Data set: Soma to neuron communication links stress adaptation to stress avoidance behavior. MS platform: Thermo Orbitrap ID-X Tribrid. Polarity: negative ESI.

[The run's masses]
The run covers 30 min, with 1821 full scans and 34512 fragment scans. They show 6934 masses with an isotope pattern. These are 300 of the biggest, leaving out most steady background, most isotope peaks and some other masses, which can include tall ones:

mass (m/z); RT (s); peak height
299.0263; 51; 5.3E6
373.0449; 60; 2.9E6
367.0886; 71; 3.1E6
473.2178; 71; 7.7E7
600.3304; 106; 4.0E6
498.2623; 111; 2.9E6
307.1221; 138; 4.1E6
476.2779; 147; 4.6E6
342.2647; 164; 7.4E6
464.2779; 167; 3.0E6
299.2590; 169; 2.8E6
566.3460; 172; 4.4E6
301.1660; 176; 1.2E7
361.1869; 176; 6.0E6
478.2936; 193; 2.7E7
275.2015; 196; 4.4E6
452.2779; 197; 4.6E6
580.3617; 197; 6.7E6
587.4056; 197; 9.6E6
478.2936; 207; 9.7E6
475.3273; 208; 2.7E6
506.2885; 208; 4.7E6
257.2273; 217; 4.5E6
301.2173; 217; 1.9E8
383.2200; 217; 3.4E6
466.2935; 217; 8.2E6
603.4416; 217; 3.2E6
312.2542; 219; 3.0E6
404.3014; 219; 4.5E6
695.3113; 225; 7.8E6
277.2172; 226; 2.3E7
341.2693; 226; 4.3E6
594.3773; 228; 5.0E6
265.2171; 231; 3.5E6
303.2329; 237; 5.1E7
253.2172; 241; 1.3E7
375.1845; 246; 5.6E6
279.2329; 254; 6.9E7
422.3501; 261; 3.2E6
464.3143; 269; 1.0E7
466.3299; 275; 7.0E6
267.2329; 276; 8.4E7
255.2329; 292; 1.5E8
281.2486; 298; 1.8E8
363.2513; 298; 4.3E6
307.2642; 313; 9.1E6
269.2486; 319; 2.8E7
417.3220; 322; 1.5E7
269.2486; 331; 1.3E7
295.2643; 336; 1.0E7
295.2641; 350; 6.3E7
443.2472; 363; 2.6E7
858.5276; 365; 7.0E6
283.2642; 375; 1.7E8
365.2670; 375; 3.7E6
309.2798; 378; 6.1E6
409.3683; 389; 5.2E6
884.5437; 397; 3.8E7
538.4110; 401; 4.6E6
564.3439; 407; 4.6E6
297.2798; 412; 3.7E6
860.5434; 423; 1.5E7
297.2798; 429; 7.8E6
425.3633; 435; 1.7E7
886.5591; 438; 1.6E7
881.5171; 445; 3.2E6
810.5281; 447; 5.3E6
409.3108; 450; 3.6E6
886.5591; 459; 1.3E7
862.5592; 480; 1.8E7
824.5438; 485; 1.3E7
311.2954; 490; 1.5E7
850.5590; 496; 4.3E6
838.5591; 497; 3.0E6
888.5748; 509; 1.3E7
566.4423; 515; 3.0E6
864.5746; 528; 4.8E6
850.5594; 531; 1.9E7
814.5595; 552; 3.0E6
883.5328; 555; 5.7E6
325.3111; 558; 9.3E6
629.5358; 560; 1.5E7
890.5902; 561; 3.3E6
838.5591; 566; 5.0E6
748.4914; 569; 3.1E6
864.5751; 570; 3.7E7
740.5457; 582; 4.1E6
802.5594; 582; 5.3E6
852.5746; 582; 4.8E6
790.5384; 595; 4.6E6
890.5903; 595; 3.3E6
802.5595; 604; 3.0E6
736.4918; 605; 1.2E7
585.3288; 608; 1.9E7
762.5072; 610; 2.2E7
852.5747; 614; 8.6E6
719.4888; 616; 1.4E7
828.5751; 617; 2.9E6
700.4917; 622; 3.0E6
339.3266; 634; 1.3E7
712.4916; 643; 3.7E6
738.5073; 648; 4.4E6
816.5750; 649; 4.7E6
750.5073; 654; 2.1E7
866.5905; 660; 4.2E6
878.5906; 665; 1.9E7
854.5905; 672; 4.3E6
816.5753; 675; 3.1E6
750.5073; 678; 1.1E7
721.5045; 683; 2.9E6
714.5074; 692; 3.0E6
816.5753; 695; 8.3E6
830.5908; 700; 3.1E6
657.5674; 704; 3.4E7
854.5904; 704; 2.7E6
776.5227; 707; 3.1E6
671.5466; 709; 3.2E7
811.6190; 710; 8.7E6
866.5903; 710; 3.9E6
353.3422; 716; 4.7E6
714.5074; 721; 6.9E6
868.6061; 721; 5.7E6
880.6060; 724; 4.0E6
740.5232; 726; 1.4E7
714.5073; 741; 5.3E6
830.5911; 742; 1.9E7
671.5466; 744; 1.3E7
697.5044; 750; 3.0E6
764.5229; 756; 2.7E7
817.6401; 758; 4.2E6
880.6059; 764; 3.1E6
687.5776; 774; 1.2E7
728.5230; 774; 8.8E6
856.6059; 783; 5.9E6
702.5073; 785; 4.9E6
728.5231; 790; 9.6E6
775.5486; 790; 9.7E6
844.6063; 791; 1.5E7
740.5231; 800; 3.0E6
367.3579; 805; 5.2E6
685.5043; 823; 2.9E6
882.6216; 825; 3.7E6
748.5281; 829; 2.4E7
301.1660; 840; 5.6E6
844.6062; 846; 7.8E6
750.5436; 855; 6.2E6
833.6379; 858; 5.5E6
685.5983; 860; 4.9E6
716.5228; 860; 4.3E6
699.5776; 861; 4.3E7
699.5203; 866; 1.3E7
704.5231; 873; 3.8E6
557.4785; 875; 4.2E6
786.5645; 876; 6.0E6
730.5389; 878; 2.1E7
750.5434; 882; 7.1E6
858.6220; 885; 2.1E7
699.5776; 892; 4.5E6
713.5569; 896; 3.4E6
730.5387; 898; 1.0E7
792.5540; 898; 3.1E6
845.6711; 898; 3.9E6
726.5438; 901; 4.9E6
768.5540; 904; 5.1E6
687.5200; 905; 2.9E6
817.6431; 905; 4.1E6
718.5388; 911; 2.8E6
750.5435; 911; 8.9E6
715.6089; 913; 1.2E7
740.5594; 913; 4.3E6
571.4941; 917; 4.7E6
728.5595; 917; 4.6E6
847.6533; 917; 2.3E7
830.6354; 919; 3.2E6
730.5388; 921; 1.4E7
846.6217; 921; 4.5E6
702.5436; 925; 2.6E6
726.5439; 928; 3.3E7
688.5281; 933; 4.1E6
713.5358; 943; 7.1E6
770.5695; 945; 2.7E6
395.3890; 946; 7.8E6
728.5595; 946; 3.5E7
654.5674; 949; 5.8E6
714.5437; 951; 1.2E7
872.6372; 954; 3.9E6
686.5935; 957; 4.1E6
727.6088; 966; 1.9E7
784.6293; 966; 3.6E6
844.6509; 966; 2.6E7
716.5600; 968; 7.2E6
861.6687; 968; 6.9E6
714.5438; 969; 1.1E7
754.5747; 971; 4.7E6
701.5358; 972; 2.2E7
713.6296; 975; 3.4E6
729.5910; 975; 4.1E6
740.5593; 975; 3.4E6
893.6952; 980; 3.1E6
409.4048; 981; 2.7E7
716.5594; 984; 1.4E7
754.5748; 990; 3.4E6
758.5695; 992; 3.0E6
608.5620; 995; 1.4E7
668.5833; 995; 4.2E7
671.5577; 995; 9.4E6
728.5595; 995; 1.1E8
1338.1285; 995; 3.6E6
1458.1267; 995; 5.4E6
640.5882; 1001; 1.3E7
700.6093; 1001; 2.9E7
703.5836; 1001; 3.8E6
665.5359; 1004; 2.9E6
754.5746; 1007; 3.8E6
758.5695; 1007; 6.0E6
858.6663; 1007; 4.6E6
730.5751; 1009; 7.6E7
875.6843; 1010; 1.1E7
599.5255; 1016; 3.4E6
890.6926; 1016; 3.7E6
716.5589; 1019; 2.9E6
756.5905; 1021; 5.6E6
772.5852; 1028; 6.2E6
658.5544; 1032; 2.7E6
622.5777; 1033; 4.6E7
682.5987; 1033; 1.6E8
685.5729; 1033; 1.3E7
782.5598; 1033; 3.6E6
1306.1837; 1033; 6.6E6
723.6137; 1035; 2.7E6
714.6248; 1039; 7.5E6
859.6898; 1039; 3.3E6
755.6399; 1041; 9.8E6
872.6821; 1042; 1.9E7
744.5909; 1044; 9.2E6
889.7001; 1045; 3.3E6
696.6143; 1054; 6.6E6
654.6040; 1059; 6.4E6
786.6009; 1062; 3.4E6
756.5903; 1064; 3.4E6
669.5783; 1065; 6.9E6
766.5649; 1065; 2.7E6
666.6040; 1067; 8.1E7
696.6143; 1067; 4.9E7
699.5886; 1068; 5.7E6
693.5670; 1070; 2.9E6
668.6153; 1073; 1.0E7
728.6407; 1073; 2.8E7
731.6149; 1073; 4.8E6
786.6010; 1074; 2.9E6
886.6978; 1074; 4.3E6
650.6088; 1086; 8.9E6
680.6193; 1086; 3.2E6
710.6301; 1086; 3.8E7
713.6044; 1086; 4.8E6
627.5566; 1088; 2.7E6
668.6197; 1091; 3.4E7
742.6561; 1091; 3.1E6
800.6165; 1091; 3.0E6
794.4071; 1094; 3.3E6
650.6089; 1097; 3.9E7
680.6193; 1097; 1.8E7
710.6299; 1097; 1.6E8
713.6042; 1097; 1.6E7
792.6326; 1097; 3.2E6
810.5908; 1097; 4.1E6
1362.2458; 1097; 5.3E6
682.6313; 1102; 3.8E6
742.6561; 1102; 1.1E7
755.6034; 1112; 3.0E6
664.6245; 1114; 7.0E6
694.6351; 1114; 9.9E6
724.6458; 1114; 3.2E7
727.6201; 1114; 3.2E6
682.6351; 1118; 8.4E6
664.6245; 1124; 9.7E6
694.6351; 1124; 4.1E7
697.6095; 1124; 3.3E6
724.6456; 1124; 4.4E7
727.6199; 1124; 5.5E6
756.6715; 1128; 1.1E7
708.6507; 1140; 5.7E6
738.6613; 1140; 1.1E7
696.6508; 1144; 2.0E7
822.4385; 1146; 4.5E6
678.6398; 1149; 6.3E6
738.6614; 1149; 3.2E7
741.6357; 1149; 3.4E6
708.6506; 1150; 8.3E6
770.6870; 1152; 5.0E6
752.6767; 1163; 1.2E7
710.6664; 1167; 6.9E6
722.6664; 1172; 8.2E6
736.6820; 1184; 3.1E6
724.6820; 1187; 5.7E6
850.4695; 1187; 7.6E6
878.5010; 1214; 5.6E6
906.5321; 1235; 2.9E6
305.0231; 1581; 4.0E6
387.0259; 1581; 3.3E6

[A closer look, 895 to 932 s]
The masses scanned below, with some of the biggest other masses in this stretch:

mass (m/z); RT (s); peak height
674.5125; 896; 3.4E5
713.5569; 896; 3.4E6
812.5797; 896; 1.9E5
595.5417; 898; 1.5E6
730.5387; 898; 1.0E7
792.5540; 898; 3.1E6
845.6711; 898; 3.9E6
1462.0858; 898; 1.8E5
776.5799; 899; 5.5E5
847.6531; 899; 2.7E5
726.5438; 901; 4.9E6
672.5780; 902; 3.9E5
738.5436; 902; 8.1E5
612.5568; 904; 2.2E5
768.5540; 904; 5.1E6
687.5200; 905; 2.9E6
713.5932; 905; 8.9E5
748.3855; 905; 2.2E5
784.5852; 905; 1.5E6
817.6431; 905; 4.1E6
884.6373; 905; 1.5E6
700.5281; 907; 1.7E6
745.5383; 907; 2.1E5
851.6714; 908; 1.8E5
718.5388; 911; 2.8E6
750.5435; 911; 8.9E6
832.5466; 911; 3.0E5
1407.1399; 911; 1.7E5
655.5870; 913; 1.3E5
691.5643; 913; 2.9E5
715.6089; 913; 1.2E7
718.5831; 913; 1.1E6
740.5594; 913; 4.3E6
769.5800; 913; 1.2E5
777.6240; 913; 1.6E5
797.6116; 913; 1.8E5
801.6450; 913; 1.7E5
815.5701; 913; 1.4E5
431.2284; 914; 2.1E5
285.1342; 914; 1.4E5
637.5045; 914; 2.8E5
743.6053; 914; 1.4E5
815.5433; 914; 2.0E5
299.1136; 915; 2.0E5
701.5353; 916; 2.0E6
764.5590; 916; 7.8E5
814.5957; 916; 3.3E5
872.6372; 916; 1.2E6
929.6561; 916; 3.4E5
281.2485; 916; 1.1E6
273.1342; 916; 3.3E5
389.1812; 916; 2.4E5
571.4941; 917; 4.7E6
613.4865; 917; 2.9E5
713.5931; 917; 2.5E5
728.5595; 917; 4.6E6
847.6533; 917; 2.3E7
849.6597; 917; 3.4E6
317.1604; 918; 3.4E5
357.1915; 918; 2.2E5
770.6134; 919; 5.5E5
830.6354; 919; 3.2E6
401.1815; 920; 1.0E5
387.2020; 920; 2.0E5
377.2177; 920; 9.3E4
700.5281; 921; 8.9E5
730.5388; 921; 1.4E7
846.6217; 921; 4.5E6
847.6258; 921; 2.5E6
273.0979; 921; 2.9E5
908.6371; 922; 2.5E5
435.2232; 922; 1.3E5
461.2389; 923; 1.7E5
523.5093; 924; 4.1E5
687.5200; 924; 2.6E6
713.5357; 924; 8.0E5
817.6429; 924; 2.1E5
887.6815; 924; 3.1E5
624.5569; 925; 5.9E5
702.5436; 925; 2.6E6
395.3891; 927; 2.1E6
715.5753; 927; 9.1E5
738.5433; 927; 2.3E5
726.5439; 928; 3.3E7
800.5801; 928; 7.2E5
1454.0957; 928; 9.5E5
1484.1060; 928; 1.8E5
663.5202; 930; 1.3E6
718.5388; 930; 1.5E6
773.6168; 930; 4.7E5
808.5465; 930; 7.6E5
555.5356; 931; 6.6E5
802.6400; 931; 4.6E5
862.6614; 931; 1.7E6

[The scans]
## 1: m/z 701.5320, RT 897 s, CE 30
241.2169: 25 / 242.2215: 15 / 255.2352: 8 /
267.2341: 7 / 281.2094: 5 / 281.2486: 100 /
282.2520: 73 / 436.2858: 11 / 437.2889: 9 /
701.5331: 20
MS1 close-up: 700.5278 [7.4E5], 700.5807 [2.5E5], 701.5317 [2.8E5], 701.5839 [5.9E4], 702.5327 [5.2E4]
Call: [M-H]- of PE O-34:2, C39H76NO7P. What was isolated is the M+1 isotope of that ion. Confidence 0.91.

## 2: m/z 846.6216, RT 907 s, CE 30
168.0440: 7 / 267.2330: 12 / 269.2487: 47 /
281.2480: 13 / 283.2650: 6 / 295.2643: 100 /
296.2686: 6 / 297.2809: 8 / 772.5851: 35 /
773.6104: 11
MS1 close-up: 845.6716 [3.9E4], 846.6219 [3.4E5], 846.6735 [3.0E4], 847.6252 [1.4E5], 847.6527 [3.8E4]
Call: Assigned product ions: 772.5851 C43H83NO8P-, 295.2643 C19H35O2-, 269.2487 C17H33O2-. Fragments are those of a phosphatidylcholine. Mass fits PC 17:0_19:1, C44H86NO8P, as [M+CH3COO]-.

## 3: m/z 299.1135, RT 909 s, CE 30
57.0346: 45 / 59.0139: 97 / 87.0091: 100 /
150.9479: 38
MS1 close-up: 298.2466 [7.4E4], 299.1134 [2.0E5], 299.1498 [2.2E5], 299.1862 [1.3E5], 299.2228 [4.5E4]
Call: Assigned product ions: 87.0091 C3H3O3-, 59.0139 C2H3O2-, 57.0346 C3H5O-. Ion formula C14H19O7-; adduct and structure open. Confidence 0.93.

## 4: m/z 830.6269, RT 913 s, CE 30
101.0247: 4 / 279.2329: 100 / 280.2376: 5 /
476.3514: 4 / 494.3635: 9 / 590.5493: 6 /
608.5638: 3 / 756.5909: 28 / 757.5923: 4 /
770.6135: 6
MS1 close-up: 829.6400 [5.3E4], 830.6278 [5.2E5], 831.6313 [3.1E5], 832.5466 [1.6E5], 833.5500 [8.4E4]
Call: Fragments: 756.5909 C43H83NO7P-, 279.2329 C18H31O2-. A weak lead: PC O-36:2, C44H86NO7P, [M+CH3COO]-. Confidence 0.51.

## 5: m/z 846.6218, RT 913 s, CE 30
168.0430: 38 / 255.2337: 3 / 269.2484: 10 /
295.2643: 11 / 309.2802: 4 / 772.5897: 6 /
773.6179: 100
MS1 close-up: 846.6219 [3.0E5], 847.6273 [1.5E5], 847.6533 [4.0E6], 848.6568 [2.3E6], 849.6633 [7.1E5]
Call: Ion formula C46H89NO10P-; adduct and structure open.

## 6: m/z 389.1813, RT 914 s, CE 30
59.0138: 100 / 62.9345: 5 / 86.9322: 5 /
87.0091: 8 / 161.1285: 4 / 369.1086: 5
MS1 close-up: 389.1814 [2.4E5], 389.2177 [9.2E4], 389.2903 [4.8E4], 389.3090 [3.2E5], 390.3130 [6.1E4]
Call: Fragments: 87.0091 C3H3O3-, 59.0138 C2H3O2-. Tentative composition C18H29O9-. Confidence 0.88. The spectrum may be mixed.

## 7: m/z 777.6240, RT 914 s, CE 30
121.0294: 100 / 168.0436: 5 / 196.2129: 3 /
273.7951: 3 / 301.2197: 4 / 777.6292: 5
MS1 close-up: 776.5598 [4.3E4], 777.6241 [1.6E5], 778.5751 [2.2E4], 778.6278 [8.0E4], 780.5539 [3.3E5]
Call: Tentative composition C47H85O8-. Confidence 0.64.

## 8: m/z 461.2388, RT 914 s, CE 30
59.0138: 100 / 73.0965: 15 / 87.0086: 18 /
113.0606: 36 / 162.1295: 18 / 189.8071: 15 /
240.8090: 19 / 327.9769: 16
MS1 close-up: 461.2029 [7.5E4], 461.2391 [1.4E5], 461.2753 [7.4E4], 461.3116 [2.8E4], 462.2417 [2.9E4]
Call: Assigned ions: 113.0606 C6H9O2-, 87.0086 C3H3O3-, 59.0138 C2H3O2-. Tentative composition C22H37O10-. Confidence 0.82. The spectrum may be mixed.

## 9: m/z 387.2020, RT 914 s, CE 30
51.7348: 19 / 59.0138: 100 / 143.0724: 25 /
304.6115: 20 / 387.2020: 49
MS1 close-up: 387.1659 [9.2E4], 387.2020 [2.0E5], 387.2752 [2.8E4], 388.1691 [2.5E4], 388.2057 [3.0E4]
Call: Tentative composition C19H31O8-. Confidence 0.88.

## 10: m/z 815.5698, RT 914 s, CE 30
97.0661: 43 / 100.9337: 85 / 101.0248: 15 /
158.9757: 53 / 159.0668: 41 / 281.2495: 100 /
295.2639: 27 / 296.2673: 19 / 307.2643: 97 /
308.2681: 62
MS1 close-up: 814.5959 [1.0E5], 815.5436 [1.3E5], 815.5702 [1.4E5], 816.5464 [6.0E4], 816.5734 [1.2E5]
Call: No formula scored well. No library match. The spectrum may be mixed.

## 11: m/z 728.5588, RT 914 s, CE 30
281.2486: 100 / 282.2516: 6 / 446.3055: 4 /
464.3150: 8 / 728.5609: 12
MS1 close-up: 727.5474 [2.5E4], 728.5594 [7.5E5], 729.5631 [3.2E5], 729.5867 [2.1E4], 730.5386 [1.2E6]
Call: Assigned ions: 464.3150 C23H47NO6P-, 281.2486 C18H33O2-. Likely formula C41H80NO7P ([M-H]-, ion C41H79NO7P-). Confidence 0.99. Class: Glycerophospholipids.

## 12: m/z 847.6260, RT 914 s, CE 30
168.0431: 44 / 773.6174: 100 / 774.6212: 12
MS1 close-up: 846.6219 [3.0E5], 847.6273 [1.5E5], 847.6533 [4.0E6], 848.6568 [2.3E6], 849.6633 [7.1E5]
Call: Ion formula C46H89NO10P-; adduct and structure open. What was isolated is the M+1 isotope of that ion. The spectrum may be mixed.

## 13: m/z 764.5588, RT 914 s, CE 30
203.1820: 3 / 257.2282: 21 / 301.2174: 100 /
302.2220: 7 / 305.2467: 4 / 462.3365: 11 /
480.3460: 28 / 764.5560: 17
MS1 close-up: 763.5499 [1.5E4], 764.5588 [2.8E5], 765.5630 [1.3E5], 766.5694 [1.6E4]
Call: Assigned ions: 480.3460 C24H51NO6P-, 462.3365 C24H49NO5P-, 301.2174 C20H29O2-, 257.2282 C19H29-. Tentative composition C44H79NO7P-.

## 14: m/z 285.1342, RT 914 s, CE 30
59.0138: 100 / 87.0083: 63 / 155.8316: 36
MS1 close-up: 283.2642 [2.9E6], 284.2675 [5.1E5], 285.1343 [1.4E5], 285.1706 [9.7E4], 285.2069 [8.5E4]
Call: Peaks explained: 87.0083 C3H3O3-, 59.0138 C2H3O2-. Likely formula C14H22O6 ([M-H]-, ion C14H21O6-). Confidence 0.70. The spectrum may be mixed.

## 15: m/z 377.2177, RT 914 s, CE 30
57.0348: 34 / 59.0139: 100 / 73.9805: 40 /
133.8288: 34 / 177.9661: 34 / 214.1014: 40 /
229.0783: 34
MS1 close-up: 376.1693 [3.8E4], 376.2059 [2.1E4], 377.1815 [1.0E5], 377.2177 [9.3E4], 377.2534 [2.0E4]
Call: Ion formula C18H33O8-; adduct and structure open. This scan alone may not settle the call. Some main peaks are unassigned, so the spectrum may be mixed. The spectrum may be mixed.

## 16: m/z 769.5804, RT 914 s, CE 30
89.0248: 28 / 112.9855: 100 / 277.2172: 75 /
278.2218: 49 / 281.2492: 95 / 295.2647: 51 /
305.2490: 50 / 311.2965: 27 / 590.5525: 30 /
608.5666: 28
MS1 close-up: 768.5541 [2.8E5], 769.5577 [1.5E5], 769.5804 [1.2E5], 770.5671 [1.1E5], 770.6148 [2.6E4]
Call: No formula scored well. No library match. The spectrum may be mixed.

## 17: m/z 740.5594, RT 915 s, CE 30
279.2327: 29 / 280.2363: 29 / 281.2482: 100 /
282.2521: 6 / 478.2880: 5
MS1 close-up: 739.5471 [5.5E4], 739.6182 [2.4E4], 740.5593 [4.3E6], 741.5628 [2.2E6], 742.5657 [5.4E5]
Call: Assigned product ions: 281.2482 C18H33O2-, 279.2327 C18H31O2-. Tentative composition C42H79NO7P-.

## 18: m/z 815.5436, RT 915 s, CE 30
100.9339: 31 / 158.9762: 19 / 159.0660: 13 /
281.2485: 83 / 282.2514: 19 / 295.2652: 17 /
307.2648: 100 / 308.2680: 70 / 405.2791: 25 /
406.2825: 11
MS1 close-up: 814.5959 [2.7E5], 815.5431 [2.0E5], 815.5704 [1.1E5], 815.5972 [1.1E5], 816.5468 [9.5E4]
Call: No formula scored well. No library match. The spectrum may be mixed.

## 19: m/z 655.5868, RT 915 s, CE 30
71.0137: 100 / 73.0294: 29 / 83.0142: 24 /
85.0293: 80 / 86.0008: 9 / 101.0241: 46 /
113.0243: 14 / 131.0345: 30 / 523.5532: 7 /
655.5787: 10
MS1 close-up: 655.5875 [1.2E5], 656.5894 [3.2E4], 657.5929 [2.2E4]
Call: Tentative composition C40H79O6-. This ion alone may not settle the call. Confidence 0.53.

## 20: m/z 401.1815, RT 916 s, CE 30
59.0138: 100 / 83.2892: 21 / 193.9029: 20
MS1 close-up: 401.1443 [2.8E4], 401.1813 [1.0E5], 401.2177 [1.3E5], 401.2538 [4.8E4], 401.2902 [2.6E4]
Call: Ion formula C19H29O9-; adduct and structure open. This scan alone may not settle the call. Confidence 0.92. The spectrum may be mixed.

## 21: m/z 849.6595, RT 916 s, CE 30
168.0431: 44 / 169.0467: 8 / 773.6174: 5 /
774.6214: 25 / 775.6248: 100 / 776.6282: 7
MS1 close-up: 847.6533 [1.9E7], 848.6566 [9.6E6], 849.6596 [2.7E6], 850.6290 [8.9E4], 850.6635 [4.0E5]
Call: Tentative composition C46H92N2O9P-. What was isolated is the M+2 isotope of that ion.

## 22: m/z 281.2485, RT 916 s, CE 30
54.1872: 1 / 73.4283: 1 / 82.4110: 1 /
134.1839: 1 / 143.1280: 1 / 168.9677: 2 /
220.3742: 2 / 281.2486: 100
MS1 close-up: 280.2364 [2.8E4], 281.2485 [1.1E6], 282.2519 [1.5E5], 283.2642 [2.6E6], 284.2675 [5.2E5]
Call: Tentative composition C18H33O2-. Possibly formed in the source.

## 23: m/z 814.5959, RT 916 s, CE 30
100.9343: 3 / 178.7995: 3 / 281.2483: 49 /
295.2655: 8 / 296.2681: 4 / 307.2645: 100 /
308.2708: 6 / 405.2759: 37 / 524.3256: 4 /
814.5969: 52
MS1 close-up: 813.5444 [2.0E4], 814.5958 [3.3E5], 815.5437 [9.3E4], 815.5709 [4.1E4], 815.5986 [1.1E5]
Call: Assigned product ions: 307.2645 C20H35O2-, 281.2483 C18H33O2-. Likely formula C45H86NO9P ([M-H]-, ion C45H85NO9P-). Confidence 0.79. Class: Glycerophospholipids.

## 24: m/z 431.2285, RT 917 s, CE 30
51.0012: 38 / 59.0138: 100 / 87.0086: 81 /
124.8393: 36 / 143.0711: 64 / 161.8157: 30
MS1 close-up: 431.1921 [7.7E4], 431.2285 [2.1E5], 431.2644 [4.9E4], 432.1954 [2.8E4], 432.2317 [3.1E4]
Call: Assigned ions: 143.0711 C7H11O3-, 87.0086 C3H3O3-, 59.0138 C2H3O2-. Tentative composition C21H35O9-. Confidence 0.62.

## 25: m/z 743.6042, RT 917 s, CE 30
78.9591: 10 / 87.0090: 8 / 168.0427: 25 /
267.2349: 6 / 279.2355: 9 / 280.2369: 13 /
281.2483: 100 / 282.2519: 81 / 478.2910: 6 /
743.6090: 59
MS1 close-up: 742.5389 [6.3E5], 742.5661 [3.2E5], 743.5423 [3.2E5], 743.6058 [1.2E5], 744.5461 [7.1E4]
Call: Assigned ions: 281.2483 C18H33O2-, 168.0427 C4H11NO4P-. Likely formula C42H85N2O6P ([M-H]-, ion C42H84N2O6P-). Confidence 0.86. The spectrum may be mixed.

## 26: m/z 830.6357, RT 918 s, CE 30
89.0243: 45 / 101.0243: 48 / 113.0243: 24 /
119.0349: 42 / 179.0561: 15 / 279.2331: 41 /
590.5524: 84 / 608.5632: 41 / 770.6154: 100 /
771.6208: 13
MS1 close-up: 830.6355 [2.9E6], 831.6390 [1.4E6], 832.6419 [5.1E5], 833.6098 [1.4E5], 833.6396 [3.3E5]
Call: Assigned product ions: 770.6154 C44H84NO9-, 590.5524 C38H72NO3-, 101.0243 C4H5O3-, 89.0243 C3H5O3-. Likely formula C44H85NO9 ([M+CH3COO]-, ion C46H88NO11-). Confidence 0.98. Class: Fatty Acyls.

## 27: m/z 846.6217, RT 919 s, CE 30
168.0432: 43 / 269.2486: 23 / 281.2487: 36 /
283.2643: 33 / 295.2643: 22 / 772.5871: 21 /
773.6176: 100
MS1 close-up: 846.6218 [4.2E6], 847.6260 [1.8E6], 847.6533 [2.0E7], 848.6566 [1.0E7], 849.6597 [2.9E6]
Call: Fragments: 281.2487 C18H33O2-, 168.0432 C4H11NO4P-. Level 3: PC 36:1 | C44H86NO8P | [M+CH3COO]-. Only the total of carbons and double bonds is known.

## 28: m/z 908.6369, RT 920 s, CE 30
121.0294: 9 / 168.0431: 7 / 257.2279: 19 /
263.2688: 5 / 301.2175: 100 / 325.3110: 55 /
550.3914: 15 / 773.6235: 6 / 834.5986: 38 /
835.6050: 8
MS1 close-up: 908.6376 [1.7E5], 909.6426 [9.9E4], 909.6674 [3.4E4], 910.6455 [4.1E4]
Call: The fragments point to phosphatidylcholine: PC 20:5_21:0, C49H88NO8P, [M+CH3COO]-.

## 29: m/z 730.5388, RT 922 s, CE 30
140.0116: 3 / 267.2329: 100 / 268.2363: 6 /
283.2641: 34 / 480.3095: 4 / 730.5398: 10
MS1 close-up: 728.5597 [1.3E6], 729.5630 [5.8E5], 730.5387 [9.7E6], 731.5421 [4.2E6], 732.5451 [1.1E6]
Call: Assigned product ions: 480.3095 C23H47NO7P-, 283.2641 C18H35O2-, 267.2329 C17H31O2-. Fragments are those of a phosphatidylethanolamine. Mass fits PE 17:1_18:0, C40H78NO8P, as [M-H]-. Chain lengths come from the fragments; sn-positions and double-bond positions are open.

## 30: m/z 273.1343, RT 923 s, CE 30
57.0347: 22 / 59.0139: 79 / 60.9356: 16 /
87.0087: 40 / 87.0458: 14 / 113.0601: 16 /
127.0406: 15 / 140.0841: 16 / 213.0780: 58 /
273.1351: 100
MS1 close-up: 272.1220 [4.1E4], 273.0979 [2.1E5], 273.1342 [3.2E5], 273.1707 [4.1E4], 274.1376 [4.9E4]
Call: Assigned product ions: 87.0087 C3H3O3-, 59.0139 C2H3O2-, 57.0347 C3H5O-. Ion formula C13H21O6-; adduct and structure open. Confidence 1.00.

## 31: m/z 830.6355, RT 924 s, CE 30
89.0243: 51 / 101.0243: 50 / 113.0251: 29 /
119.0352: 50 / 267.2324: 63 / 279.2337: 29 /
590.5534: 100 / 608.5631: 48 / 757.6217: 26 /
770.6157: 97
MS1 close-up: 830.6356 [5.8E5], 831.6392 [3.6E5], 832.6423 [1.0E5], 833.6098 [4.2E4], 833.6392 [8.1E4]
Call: Fragments: 770.6157 C44H84NO9-, 590.5534 C38H72NO3-, 267.2324 C17H31O2-, 119.0352 C4H7O4-, 101.0243 C4H5O3-, 89.0243 C3H5O3-. Likely formula C44H85NO9 ([M+CH3COO]-, ion C46H88NO11-). Confidence 0.97. Class: Fatty Acyls.

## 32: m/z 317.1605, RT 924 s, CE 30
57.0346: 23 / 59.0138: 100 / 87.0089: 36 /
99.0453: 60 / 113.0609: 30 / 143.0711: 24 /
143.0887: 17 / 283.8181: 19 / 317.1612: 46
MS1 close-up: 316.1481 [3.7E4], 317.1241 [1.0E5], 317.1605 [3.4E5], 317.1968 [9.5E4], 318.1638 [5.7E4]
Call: Peaks explained: 113.0609 C6H9O2-, 99.0453 C5H7O2-, 87.0089 C3H3O3-, 59.0138 C2H3O2-. Ion formula C15H25O7-; adduct and structure open. Confidence 0.92.

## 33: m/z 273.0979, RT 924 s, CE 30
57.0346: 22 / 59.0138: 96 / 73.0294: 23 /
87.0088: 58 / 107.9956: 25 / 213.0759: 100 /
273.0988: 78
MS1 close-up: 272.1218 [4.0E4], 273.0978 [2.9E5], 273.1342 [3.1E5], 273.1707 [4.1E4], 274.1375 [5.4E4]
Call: Fragment formulas: 213.0759 C10H13O5-, 59.0138 C2H3O2-. Ion formula C12H17O7-; adduct and structure open. Confidence 0.99.

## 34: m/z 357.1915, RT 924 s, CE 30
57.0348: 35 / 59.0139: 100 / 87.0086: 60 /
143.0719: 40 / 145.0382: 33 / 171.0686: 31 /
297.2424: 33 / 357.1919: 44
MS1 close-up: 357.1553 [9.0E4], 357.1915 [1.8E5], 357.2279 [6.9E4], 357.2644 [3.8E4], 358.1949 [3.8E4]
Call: Assigned product ions: 143.0719 C7H11O3-, 87.0086 C3H3O3-, 59.0139 C2H3O2-. Ion formula C18H29O7-; adduct and structure open. Confidence 0.99.

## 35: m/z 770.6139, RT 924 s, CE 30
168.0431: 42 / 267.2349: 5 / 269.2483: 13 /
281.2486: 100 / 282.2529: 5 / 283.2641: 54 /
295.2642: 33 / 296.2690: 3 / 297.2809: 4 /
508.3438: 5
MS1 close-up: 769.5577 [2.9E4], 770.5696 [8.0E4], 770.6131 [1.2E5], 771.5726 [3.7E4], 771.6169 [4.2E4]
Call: Comes out with scan 4, and together they fit one molecule, C44H86NO7P, as [M+CH3COO]- there and [M-H]- here. Going by this scan only: [M-H]- of HexCer 38:1;O3, C44H85NO9. This ion alone may not settle the call. Confidence 0.91.

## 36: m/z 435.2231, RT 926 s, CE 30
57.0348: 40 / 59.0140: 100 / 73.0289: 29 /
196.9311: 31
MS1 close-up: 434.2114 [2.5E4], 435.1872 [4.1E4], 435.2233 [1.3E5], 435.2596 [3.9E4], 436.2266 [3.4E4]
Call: Fragment formulas: 73.0289 C3H5O2-, 59.0140 C2H3O2-, 57.0348 C3H5O-. Ion formula C20H35O10-; adduct and structure open. Confidence 0.93.

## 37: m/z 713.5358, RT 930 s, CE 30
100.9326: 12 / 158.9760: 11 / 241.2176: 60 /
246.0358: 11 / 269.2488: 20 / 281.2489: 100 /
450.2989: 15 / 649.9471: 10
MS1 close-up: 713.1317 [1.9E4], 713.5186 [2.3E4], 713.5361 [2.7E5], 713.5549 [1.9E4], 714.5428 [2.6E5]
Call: Tentative composition C44H73O7-. This scan alone may not settle the call. Confidence 0.76.

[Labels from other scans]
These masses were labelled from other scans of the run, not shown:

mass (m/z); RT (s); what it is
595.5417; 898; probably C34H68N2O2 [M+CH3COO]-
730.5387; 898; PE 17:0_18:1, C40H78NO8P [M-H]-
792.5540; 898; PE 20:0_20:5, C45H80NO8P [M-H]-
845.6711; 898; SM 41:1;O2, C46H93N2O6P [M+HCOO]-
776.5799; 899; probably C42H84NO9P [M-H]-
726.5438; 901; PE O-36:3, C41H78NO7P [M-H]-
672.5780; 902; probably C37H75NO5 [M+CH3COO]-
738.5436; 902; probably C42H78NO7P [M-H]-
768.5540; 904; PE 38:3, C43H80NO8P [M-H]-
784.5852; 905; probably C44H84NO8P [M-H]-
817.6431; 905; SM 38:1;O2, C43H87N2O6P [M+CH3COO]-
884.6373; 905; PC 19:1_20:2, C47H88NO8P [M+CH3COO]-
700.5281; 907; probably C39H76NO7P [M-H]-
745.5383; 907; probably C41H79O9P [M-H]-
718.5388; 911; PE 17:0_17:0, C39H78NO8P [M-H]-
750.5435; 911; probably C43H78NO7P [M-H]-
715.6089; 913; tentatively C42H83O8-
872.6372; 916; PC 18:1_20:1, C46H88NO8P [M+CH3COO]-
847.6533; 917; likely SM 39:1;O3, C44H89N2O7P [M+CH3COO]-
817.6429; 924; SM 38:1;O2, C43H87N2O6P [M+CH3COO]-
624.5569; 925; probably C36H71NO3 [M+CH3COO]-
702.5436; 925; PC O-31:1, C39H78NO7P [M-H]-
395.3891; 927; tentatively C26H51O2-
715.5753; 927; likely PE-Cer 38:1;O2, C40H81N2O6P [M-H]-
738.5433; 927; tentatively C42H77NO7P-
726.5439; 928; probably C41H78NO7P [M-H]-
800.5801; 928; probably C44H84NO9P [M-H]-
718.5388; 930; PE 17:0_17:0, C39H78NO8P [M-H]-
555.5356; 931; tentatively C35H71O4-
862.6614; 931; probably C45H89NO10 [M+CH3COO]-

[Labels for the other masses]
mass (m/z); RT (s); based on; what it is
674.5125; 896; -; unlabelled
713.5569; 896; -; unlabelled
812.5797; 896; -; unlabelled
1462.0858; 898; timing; probably [2M-H]- of the molecule that gives 730.5387 (PE 17:0_18:1)
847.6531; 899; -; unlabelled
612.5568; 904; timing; probably [M-H]- of the molecule that gives 672.5780 (C37H75NO5)
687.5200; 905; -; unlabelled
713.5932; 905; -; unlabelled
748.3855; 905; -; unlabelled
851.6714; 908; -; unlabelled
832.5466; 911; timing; probably [M-H+CH3COONa]- of the molecule that gives 750.5435 (C43H78NO7P)
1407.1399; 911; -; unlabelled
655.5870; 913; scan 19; tentatively C40H79O6-, which with 691.5643, 718.5831 and 769.5800 fits [M-H]- of C40H80O6
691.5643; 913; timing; probably [M+Cl]- of the molecule that gives 655.5870 (tentatively C40H80O6)
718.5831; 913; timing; probably [M+NO3]- of the molecule that gives 655.5870 (tentatively C40H80O6)
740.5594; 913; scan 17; tentatively C42H79NO7P-
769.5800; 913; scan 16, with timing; probably [M+CF3COO]- of the molecule that gives 655.5870 (tentatively C40H80O6)
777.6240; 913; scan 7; tentatively C47H85O8-
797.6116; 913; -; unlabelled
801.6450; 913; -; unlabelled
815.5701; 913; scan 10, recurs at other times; unlabelled (perhaps background, or a peak's tail)
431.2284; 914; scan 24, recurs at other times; tentatively C21H35O9- (perhaps background, or a peak's tail)
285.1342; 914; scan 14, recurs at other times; probably C14H22O6 [M-H]- (the spectrum may be mixed) (perhaps background, or a peak's tail)
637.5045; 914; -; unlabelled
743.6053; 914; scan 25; probably C42H85N2O6P [M-H]- (the spectrum may be mixed)
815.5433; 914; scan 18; unlabelled
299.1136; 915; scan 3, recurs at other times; C14H19O7- (perhaps background, or a peak's tail)
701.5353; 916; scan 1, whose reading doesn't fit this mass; unlabelled
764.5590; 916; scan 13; tentatively C44H79NO7P-
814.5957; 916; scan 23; probably C45H86NO9P [M-H]-
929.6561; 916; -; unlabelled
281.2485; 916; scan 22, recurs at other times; tentatively C18H33O2- (perhaps background, or a peak's tail)
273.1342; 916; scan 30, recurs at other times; C13H21O6- (perhaps background, or a peak's tail)
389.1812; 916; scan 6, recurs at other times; tentatively C18H29O9- (the spectrum may be mixed) (perhaps background, or a peak's tail)
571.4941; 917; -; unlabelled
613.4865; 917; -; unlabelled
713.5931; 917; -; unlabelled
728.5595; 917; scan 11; probably C41H80NO7P [M-H]-
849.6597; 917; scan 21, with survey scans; probably an isotope peak of 847.6533
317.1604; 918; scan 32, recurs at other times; C15H25O7- (perhaps background, or a peak's tail)
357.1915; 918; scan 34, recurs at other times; C18H29O7- (perhaps background, or a peak's tail)
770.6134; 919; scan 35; likely HexCer 38:1;O3, C44H85NO9 [M-H]-
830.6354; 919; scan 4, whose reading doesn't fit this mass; unlabelled
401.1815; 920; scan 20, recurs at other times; probably C19H29O9- (the spectrum may be mixed) (perhaps background, or a peak's tail)
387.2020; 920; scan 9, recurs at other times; tentatively C19H31O8- (perhaps background, or a peak's tail)
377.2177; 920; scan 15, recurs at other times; probably C18H33O8- (the spectrum may be mixed) (perhaps background, or a peak's tail)
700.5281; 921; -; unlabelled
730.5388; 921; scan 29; PE 17:1_18:0, C40H78NO8P [M-H]-
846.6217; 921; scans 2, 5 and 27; PC 17:0_19:1, C44H86NO8P [M+CH3COO]-
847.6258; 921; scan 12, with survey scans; probably an isotope peak of 846.6217
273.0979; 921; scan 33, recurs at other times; C12H17O7- (perhaps background, or a peak's tail)
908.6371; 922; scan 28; PC 20:5_21:0, C49H88NO8P [M+CH3COO]-
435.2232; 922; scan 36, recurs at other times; C20H35O10- (perhaps background, or a peak's tail)
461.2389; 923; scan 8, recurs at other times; tentatively C22H37O10- (the spectrum may be mixed) (perhaps background, or a peak's tail)
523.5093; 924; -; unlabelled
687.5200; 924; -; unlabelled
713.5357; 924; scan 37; tentatively C44H73O7-
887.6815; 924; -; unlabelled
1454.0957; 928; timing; probably [2M-H]- of the molecule that gives 726.5439 (C41H78NO7P)
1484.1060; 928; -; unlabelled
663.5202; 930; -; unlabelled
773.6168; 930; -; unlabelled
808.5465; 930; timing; probably [M-H+CH3COONa]- of the molecule that gives 726.5439 (C41H78NO7P)
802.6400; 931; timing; probably [M-H]- of the molecule that gives 862.6614 (C45H89NO10)

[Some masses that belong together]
- At 898 s, 2 masses probably come from one molecule, PE 17:0_18:1 (C40H78NO8P): 730.5387 [M-H]- and 1462.0858 [2M-H]-.
- At 902 s, 2 masses probably come from one molecule, C37H75NO5: 672.5780 [M+CH3COO]- and 612.5568 [M-H]-.
- At 911 s, 2 masses probably come from one molecule, C43H78NO7P: 750.5435 [M-H]- and 832.5466 [M-H+CH3COONa]-.
- At 913 s, 4 masses probably come from one molecule, C40H80O6: 655.5870 [M-H]-, 691.5643 [M+Cl]-, 718.5831 [M+NO3]- and 769.5800 [M+CF3COO]-.
- At 928 s, 3 masses probably come from one molecule, C41H78NO7P: 726.5439 [M-H]-, 808.5465 [M-H+CH3COONa]- and 1454.0957 [2M-H]-.
- At 931 s, 2 masses probably come from one molecule, C45H89NO10: 862.6614 [M+CH3COO]- and 802.6400 [M-H]-.